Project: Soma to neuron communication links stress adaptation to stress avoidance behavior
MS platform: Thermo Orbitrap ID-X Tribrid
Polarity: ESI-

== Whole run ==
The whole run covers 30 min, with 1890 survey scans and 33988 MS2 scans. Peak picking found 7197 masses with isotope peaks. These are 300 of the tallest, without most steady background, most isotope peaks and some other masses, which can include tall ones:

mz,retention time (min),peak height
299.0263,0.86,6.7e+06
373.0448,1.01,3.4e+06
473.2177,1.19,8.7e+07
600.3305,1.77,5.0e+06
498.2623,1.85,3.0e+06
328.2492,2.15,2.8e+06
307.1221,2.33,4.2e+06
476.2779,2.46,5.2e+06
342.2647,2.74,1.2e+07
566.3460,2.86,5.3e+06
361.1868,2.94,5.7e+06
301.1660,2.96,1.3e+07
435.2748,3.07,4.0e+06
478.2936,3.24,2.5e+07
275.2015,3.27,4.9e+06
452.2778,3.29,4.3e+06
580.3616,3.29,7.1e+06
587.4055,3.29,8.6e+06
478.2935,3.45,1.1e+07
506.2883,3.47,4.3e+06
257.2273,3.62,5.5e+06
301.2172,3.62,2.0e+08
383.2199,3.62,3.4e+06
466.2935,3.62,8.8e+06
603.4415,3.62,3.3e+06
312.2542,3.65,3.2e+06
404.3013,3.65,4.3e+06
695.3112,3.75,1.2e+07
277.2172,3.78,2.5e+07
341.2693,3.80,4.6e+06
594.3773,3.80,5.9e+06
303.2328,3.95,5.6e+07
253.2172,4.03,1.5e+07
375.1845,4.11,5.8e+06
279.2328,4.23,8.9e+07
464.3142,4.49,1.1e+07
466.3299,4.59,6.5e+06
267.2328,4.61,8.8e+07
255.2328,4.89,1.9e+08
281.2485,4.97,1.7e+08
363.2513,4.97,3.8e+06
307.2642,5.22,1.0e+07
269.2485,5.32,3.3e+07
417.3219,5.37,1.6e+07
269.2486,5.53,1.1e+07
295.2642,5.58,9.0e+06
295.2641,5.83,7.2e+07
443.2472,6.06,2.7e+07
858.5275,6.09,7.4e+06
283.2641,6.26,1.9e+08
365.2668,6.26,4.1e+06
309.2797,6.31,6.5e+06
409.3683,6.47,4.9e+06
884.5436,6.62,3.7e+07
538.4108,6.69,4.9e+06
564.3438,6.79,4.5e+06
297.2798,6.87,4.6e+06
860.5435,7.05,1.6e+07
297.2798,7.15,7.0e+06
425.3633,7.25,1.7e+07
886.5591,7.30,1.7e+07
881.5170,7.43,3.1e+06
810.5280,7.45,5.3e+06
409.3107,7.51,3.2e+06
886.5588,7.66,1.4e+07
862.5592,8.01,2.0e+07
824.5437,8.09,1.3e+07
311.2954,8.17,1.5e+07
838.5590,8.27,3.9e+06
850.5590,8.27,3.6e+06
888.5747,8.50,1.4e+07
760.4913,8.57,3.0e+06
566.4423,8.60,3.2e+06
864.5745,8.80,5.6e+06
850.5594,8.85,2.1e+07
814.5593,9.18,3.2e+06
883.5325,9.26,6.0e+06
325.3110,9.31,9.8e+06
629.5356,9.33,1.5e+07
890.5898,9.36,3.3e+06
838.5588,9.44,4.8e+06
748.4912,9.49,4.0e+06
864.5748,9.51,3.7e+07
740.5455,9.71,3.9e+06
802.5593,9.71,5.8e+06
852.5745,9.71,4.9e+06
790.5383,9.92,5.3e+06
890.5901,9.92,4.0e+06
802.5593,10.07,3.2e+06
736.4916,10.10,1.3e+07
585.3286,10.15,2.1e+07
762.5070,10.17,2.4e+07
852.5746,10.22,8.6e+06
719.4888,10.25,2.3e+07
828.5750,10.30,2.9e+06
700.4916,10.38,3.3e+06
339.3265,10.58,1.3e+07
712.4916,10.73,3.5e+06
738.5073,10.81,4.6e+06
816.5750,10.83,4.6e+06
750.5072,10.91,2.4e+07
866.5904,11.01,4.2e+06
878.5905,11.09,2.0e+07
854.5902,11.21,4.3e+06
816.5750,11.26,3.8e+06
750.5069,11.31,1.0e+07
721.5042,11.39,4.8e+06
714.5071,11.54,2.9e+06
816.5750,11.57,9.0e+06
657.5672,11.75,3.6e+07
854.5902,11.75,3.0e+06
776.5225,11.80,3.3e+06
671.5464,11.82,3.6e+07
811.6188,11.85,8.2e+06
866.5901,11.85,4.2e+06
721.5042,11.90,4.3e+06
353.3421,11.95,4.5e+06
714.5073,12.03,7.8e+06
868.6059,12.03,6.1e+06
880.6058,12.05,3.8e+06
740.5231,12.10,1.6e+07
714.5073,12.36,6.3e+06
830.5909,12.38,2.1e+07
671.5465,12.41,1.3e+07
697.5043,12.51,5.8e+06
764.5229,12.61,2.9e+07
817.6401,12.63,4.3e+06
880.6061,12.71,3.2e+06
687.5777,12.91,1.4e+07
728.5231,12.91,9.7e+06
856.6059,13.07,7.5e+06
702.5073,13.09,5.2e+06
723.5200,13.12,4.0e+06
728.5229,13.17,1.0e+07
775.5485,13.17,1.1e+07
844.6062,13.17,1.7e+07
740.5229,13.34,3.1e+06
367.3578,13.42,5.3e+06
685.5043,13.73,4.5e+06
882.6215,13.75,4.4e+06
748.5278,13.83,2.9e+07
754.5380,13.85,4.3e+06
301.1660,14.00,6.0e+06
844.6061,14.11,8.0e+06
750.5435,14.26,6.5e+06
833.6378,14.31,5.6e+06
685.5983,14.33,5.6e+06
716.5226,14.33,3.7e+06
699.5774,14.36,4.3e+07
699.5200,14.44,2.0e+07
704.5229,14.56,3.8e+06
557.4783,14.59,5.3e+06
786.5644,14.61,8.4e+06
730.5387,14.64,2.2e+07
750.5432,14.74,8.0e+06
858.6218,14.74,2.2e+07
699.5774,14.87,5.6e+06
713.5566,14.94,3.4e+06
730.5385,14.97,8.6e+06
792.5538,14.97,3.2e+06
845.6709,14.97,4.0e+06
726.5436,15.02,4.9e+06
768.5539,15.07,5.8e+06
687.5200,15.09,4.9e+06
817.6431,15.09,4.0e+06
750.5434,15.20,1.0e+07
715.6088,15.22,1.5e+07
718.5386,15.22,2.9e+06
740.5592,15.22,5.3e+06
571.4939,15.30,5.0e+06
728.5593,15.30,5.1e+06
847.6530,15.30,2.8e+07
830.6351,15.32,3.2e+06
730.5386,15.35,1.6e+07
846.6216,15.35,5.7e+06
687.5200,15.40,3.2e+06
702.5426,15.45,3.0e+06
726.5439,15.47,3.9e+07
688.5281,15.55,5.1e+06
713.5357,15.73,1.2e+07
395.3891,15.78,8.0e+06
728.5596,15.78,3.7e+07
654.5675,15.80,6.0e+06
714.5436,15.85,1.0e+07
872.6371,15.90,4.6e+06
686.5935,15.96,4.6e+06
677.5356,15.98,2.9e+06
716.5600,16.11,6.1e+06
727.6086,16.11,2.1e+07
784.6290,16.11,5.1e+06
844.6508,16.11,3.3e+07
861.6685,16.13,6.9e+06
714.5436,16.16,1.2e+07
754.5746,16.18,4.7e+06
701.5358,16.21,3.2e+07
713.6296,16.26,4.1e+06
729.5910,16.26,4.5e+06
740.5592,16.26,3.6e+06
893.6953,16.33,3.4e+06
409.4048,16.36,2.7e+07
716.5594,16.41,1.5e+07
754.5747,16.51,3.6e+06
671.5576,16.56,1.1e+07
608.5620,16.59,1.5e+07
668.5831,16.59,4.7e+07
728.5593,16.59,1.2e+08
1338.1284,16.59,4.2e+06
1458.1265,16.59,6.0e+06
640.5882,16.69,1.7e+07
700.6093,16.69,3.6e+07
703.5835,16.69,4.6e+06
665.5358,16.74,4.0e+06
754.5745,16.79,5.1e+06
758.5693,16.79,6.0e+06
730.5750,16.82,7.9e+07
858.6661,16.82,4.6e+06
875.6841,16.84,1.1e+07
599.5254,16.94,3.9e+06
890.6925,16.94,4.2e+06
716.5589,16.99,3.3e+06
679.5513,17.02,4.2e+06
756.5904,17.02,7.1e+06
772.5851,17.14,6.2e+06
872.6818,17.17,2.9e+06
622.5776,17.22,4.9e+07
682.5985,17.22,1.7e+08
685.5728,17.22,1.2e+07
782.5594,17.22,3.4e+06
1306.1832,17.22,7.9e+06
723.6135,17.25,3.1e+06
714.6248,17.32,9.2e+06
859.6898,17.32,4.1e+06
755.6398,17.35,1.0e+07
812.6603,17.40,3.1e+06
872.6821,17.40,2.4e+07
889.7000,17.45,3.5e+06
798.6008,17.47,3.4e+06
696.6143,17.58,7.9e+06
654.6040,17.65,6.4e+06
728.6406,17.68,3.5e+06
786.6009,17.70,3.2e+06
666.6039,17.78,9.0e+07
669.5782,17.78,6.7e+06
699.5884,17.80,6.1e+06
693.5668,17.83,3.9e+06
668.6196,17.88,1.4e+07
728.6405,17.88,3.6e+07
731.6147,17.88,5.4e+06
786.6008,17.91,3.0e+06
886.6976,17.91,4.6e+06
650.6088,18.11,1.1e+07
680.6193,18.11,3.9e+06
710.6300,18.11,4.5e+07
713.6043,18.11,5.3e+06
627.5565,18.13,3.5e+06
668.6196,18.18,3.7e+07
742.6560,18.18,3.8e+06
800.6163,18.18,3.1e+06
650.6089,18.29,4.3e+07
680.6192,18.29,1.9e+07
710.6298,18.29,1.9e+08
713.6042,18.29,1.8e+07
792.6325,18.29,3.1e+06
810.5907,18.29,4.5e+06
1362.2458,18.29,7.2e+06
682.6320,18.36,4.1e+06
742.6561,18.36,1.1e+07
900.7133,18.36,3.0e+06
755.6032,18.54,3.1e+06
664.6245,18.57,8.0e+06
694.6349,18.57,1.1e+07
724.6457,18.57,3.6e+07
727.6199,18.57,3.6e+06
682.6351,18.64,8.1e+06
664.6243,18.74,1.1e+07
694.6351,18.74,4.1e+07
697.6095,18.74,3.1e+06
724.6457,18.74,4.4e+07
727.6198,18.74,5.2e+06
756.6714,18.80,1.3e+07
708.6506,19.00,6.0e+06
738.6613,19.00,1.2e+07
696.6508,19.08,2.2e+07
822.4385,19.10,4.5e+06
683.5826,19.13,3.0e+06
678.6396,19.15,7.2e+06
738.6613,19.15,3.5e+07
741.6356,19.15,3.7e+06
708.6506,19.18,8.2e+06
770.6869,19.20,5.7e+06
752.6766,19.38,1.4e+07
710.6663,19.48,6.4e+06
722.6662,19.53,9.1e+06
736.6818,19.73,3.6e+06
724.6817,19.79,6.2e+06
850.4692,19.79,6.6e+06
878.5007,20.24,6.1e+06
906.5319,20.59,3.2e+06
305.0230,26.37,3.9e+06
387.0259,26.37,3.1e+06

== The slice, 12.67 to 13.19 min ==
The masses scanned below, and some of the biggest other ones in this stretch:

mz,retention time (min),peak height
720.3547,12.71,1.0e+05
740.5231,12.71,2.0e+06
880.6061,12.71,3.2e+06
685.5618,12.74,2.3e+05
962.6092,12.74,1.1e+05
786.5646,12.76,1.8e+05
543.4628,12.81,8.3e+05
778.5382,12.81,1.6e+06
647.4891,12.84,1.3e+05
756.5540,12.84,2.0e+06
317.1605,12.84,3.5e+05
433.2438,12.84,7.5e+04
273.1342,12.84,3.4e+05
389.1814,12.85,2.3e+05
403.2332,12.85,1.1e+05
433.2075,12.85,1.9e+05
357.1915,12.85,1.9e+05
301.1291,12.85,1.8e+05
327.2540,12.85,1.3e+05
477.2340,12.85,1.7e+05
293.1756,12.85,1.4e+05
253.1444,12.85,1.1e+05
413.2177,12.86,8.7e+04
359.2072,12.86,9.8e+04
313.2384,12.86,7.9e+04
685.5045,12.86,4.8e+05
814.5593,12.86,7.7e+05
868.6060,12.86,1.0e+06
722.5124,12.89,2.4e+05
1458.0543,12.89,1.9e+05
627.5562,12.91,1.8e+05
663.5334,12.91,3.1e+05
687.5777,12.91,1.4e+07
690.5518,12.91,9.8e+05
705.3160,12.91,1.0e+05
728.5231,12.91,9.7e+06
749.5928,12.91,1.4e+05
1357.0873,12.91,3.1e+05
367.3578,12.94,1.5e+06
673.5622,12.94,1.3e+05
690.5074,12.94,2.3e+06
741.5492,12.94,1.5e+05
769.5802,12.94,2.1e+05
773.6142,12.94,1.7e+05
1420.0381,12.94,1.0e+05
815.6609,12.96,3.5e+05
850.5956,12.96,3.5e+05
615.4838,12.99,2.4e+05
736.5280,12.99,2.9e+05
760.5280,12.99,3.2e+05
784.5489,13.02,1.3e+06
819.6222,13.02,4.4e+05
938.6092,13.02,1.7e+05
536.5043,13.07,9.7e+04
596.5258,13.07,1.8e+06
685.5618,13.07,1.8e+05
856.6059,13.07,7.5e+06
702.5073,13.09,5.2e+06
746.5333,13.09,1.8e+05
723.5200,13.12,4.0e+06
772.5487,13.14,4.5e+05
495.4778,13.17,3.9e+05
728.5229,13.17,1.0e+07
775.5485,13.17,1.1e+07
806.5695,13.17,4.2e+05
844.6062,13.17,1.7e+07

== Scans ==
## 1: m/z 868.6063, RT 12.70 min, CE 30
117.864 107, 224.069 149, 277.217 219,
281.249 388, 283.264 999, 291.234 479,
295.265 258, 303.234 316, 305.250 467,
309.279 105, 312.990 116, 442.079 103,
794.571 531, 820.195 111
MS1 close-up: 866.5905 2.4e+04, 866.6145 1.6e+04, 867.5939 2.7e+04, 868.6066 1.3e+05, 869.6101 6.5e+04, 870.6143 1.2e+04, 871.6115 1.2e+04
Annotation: [M+CH3COO]- of PC 38:4, C46H84NO8P (rule-based lipid annotation). Sum composition; the individual chains are not resolved.
Annotated peaks:
- 224.069 C7H15NO5P-
- 277.217 C18H29O2-
- 281.249 C18H33O2-
- 283.264 C18H35O2-
- 309.279 C20H37O2-
- 794.571 C45H81NO8P- (loss of C3H6O2)

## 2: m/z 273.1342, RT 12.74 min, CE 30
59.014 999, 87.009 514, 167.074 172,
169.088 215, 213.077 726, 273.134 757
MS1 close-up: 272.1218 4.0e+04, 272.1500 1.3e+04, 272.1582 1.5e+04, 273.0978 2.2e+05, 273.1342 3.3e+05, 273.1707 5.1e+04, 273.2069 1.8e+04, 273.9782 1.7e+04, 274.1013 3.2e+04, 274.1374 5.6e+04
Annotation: Ion formula C13H21O6-; adduct and structure open. (p = 0.99).
Annotated peaks:
- 59.014 C2H3O2-
- 87.009 C3H3O3- (loss of C10H18O3)
- 169.088 C9H13O3- (loss of C4H8O3)
- 213.077 C10H13O5- (loss of C3H8O)
- 273.134 precursor

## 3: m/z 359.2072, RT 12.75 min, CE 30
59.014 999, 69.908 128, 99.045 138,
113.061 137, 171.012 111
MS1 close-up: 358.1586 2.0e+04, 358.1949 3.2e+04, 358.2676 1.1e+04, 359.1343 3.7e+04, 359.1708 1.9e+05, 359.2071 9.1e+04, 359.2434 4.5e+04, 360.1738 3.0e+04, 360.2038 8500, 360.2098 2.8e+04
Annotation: Tentative composition C18H31O7-. (p = 0.85) The spectrum may be mixed.
Annotated peaks:
- 59.014 C2H3O2-
- 99.045 C5H7O2-
- 113.061 C6H9O2-

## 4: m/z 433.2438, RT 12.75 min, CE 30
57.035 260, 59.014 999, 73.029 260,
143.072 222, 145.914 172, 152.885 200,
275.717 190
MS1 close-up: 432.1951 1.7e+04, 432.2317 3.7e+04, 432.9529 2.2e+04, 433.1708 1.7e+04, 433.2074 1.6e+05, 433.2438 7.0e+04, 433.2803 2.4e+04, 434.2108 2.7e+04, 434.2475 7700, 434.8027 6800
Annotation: Tentative composition C21H37O9-. (p = 0.65) The spectrum may be mixed.
Annotated peaks:
- 57.035 C3H5O-
- 59.014 C2H3O2-
- 73.029 C3H5O2-
- 143.072 C7H11O3-

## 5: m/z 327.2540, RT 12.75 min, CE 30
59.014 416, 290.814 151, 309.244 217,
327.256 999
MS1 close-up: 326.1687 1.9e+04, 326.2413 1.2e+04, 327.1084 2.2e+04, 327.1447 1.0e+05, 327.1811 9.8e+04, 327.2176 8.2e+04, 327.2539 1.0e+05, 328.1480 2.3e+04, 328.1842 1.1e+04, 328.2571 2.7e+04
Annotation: Ion formula C19H35O4-; adduct and structure open. (p = 0.99).
Annotated peaks:
- 59.014 C2H3O2-
- 327.256 precursor

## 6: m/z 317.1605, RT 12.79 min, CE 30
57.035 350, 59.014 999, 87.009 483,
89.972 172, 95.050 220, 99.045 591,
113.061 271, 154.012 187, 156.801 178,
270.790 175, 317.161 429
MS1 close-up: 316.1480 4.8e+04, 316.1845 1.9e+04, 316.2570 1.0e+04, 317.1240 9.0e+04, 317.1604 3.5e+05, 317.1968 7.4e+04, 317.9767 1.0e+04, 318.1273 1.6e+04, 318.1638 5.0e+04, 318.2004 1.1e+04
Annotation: Ion formula C15H25O7-; adduct and structure open. (p = 0.92).
Annotated peaks:
- 57.035 C3H5O-
- 59.014 C2H3O2-
- 87.009 C3H3O3-
- 95.050 C6H7O-
- 99.045 C5H7O2-
- 113.061 C6H9O2-
- 317.161 precursor

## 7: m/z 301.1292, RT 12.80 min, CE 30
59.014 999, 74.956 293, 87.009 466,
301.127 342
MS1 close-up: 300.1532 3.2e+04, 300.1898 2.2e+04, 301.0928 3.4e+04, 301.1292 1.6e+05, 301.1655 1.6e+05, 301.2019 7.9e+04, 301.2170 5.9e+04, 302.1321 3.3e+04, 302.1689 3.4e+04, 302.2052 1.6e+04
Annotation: Ion formula C14H21O7-; adduct and structure open. This scan alone may not settle the call. (p = 0.96) The spectrum may be mixed.
Annotated peaks:
- 59.014 C2H3O2-
- 87.009 C3H3O3-
- 301.127 precursor

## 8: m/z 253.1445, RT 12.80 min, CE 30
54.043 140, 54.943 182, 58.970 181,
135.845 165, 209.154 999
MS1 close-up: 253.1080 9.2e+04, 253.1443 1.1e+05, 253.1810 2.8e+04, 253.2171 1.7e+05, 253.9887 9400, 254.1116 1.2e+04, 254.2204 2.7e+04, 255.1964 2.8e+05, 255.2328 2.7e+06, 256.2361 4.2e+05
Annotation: Tentative composition C14H21O4-. (p = 0.68) The spectrum may be mixed.
Annotated peaks:
- 209.154 C13H21O2- (loss of CO2)
Ranked candidates for C14H22O4 [M-H]-:
- C=C1C(=O)OC(CCCCCCCC)C1C(=O)O: 26%
- something else: 74%

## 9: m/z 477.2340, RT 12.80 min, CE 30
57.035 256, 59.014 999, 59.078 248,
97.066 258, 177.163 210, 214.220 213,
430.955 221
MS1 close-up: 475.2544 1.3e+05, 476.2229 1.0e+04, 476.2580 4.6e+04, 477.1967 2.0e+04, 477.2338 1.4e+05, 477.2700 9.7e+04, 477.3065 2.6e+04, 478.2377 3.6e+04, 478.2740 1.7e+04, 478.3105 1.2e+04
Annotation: Tentative composition C22H37O11-. (p = 0.57) The spectrum may be mixed.
Annotated peaks:
- 57.035 C3H5O-
- 59.014 C2H3O2-
- 97.066 C6H9O-

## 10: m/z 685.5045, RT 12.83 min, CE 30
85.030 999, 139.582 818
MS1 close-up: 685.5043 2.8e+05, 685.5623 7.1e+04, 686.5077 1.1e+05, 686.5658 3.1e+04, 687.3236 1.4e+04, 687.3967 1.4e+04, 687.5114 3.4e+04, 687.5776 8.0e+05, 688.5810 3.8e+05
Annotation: Tentative composition C42H69O7-.
Annotated peaks:
- 85.030 C4H5O2-

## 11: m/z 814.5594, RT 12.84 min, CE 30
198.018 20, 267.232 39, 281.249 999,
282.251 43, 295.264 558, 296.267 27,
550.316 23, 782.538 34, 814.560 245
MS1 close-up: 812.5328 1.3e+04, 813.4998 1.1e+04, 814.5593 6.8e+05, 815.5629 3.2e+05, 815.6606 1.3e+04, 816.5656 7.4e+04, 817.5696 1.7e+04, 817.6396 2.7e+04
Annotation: Tentatively the lipid PS 38:2 (C44H82NO10P, [M-H]-). (p = 0.64).
Annotated peaks:
- 281.249 C18H33O2-
- 295.264 C19H35O2-
- 814.560 precursor

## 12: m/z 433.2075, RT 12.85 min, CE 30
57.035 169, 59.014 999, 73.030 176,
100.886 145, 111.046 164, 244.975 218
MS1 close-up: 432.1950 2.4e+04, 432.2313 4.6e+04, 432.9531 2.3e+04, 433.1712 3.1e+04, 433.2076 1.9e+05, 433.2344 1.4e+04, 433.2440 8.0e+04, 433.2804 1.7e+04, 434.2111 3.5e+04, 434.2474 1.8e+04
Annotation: Tentative composition C20H33O10-. This scan alone may not settle the call. (p = 0.83).
Annotated peaks:
- 57.035 C3H5O-
- 59.014 C2H3O2-
- 73.030 C3H5O2-
- 111.046 C6H7O2-

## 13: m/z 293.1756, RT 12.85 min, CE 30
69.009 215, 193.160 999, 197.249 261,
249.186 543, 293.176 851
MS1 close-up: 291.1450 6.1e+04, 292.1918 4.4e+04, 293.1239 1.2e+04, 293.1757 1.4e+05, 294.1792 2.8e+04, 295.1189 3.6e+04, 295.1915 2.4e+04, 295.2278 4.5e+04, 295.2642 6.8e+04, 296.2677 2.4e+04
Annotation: Likely formula C17H26O4 ([M-H]-, ion C17H25O4-). (p = 0.82).
Annotated peaks:
- 193.160 C13H21O- (loss of C4H4O3)
- 249.186 C16H25O2- (loss of CO2)
- 293.176 precursor
Ranked candidates for C17H26O4 [M-H]-:
- CC(C(=O)O)C(=O)OC1(C(C)C)C2CC3CC(C2)CC1C3: 9%
- CC(C(=O)O)C(=O)OC1(C(C)C)CC2CC1C1CCCC21: 5%
- something else: 86%

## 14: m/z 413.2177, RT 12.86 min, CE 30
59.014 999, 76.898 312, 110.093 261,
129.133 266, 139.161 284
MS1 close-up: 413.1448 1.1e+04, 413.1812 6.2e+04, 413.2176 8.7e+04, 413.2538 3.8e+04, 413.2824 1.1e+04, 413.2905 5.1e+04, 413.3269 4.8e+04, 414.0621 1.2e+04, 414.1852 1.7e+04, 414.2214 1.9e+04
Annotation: Tentative composition C21H33O8-. The spectrum may be mixed.

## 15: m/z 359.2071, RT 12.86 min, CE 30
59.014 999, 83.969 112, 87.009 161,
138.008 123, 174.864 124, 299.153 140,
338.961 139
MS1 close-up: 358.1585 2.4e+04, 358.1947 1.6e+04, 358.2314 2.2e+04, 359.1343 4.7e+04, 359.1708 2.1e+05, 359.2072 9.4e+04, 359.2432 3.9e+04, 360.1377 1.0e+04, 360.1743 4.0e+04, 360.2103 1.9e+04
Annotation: Ion formula C18H31O7-; adduct and structure open. This scan alone may not settle the call. (p = 0.96) The spectrum may be mixed.
Annotated peaks:
- 59.014 C2H3O2-
- 87.009 C3H3O3-

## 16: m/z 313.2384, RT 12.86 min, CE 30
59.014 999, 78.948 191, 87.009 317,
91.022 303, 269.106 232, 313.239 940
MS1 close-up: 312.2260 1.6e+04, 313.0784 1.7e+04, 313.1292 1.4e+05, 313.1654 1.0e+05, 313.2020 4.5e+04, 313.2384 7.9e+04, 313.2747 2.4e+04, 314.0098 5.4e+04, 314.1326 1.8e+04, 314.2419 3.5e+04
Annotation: Tentative composition C18H33O4-. (p = 0.53) The spectrum may be mixed.
Annotated peaks:
- 59.014 C2H3O2-
- 87.009 C3H3O3-
- 313.239 precursor

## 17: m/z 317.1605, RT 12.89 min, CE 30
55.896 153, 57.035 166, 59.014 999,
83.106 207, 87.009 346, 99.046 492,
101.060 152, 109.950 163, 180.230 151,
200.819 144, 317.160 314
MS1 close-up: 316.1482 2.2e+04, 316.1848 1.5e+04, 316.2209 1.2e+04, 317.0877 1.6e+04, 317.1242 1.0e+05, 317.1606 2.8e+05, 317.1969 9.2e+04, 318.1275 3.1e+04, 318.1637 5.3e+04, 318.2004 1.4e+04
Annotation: Ion formula C15H25O7-; adduct and structure open. (p = 0.94).
Annotated peaks:
- 57.035 C3H5O-
- 59.014 C2H3O2-
- 87.009 C3H3O3-
- 99.046 C5H7O2-
- 101.060 C5H9O2-
- 317.160 precursor

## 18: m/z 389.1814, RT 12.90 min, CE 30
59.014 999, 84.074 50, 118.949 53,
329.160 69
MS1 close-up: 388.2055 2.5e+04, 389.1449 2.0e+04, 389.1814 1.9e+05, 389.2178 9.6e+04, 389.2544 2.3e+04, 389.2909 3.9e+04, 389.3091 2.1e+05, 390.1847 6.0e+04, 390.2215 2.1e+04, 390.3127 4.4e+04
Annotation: Ion formula C18H29O9-; adduct and structure open. (p = 0.95).
Annotated peaks:
- 59.014 C2H3O2-
- 329.160 C16H25O7- (loss of C2H4O2)

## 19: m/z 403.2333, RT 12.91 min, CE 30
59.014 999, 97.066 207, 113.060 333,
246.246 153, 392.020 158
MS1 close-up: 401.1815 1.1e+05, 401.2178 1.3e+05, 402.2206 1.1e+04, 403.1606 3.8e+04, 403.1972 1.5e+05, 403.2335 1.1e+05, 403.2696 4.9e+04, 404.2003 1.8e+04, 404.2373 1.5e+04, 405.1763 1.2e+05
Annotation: Ion formula C20H35O8-; adduct and structure open. (p = 0.93).
Annotated peaks:
- 59.014 C2H3O2-
- 97.066 C6H9O-
- 113.060 C6H9O2-

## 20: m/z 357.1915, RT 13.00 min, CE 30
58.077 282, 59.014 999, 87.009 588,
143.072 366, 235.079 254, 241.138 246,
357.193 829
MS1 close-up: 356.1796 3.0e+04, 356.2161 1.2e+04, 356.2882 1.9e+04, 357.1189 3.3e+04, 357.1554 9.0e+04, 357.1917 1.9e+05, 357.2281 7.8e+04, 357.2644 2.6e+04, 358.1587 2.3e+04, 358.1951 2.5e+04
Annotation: Ion formula C18H29O7-; adduct and structure open. (p = 0.99).
Annotated peaks:
- 59.014 C2H3O2-
- 87.009 C3H3O3-
- 143.072 C7H11O3-
- 357.193 precursor

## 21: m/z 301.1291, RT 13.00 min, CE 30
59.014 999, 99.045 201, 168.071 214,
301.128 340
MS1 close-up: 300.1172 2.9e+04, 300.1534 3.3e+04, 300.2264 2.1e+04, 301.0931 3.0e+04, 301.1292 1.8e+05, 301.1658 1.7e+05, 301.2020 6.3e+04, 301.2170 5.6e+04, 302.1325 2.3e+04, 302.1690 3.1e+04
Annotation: Tentative composition C14H21O7-. (p = 0.78) The spectrum may be mixed.
Annotated peaks:
- 59.014 C2H3O2-
- 99.045 C5H7O2-
- 301.128 precursor

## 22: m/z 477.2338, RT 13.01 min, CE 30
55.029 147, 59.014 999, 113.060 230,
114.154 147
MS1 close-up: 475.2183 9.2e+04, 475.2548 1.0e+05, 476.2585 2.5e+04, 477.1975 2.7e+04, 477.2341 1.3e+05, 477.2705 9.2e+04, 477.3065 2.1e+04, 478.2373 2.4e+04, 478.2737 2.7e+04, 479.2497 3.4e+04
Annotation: Tentative composition C22H37O11-. (p = 0.72) The spectrum may be mixed.
Annotated peaks:
- 59.014 C2H3O2-
- 113.060 C6H9O2-

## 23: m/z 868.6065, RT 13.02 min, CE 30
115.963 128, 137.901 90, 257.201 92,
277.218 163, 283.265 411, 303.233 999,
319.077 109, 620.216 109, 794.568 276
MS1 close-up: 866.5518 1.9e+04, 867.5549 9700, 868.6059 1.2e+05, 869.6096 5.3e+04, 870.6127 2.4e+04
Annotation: Lipid: PC 18:0_20:4 (C46H84NO8P, [M+CH3COO]-).
Annotated peaks:
- 277.218 C18H29O2-
- 303.233 C20H31O2-

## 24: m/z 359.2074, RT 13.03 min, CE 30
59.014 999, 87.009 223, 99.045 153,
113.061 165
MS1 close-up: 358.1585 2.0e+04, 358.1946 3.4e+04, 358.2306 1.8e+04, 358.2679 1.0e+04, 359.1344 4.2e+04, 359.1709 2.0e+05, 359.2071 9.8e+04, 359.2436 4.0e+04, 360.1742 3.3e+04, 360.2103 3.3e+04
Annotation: Ion formula C18H31O7-; adduct and structure open. (p = 0.98).
Annotated peaks:
- 59.014 C2H3O2-
- 87.009 C3H3O3-
- 99.045 C5H7O2-
- 113.061 C6H9O2-

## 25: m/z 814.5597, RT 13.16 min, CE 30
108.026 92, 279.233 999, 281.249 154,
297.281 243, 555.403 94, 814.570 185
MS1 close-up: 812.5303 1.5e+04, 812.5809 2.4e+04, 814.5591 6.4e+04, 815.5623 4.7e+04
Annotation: Probably PS 38:2, C44H82NO10P, as [M-H]-. (p = 0.72).
Annotated peaks:
- 279.233 C18H31O2-
- 281.249 C18H33O2-
- 555.403 C28H60O8P-

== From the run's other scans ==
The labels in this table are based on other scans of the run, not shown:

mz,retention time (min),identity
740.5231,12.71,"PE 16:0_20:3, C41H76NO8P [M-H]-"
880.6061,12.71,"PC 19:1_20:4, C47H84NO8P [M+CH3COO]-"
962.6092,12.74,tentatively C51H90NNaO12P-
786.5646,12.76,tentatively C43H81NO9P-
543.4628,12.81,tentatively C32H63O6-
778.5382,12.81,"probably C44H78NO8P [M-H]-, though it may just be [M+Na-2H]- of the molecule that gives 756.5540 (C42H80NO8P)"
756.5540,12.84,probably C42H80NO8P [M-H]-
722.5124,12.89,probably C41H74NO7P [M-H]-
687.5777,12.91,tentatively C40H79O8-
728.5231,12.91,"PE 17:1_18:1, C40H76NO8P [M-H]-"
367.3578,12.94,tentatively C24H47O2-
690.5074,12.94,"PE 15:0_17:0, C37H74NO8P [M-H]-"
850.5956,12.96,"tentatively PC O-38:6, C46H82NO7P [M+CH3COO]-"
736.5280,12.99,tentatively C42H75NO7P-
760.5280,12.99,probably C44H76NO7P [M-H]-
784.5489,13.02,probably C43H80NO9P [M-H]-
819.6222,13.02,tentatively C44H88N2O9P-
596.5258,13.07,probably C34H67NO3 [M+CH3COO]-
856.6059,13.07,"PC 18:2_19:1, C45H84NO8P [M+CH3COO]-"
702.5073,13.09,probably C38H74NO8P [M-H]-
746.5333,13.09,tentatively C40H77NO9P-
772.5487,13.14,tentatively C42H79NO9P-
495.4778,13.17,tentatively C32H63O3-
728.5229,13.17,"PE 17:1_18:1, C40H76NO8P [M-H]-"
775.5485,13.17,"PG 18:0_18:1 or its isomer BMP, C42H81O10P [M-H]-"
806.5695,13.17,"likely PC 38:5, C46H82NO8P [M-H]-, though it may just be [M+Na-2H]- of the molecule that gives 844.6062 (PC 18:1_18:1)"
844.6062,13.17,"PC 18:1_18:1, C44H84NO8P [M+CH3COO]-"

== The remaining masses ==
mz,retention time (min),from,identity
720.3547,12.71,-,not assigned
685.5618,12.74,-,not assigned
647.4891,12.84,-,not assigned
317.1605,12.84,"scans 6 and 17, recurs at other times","C15H25O7- (perhaps background, or a peak's tail)"
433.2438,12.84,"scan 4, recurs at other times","tentatively C21H37O9- (the spectrum may be mixed) (perhaps background, or a peak's tail)"
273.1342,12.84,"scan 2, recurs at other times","C13H21O6- (perhaps background, or a peak's tail)"
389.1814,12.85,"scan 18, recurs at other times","C18H29O9- (perhaps background, or a peak's tail)"
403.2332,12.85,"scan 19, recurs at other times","C20H35O8- (perhaps background, or a peak's tail)"
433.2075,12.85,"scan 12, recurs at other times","tentatively C20H33O10- (perhaps background, or a peak's tail)"
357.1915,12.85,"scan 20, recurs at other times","C18H29O7- (perhaps background, or a peak's tail)"
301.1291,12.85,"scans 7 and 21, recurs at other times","probably C14H21O7- (the spectrum may be mixed) (perhaps background, or a peak's tail)"
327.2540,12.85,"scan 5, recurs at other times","C19H35O4- (perhaps background, or a peak's tail)"
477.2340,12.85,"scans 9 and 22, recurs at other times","tentatively C22H37O11- (the spectrum may be mixed) (perhaps background, or a peak's tail)"
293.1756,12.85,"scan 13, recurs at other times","probably C17H26O4 [M-H]- (perhaps background, or a peak's tail)"
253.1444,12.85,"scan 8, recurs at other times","tentatively C14H21O4- (the spectrum may be mixed) (perhaps background, or a peak's tail)"
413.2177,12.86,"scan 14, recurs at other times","tentatively C21H33O8- (the spectrum may be mixed) (perhaps background, or a peak's tail)"
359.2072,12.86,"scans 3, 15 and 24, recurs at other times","tentatively C18H31O7- (the spectrum may be mixed) (perhaps background, or a peak's tail)"
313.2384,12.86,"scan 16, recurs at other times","tentatively C18H33O4- (the spectrum may be mixed) (perhaps background, or a peak's tail)"
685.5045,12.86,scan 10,tentatively C42H69O7-
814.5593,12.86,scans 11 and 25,"likely PS 38:2, C44H82NO10P [M-H]-"
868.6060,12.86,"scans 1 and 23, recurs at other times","PC 38:4, C46H84NO8P [M+CH3COO]- (perhaps background, or a peak's tail)"
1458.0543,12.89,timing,probably [2M-H]- of the molecule that gives 728.5231 (PE 17:1_18:1)
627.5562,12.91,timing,probably [M-H]- of the molecule that gives 687.5777 (tentatively C38H76O6)
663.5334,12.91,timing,probably [M+Cl]- of the molecule that gives 687.5777 (tentatively C38H76O6)
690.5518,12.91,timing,probably [M+NO3]- of the molecule that gives 687.5777 (tentatively C38H76O6)
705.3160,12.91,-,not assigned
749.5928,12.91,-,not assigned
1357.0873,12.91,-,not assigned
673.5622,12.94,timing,probably [M+HCOO]- of the molecule that gives 687.5777 (tentatively C38H76O6)
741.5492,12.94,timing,probably [M+CF3COO]- of the molecule that gives 687.5777 (tentatively C38H76O6)
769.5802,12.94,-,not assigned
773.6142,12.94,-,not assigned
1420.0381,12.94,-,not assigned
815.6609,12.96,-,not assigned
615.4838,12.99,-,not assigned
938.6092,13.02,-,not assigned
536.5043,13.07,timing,probably [M-H]- of the molecule that gives 596.5258 (C34H67NO3)
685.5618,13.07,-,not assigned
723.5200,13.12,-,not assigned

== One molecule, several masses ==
- At 12.91 min, 2 masses probably come from one molecule, PE 17:1_18:1 (C40H76NO8P): 728.5231 [M-H]- and 1458.0543 [2M-H]-.
- At 12.91 min, 6 masses probably come from one molecule, C38H76O6: 687.5777 [M+CH3COO]-, 627.5562 [M-H]-, 673.5622 [M+HCOO]-, 663.5334 [M+Cl]-, 690.5518 [M+NO3]- and 741.5492 [M+CF3COO]-.
- At 13.07 min, 2 masses probably come from one molecule, C34H67NO3: 596.5258 [M+CH3COO]- and 536.5043 [M-H]-.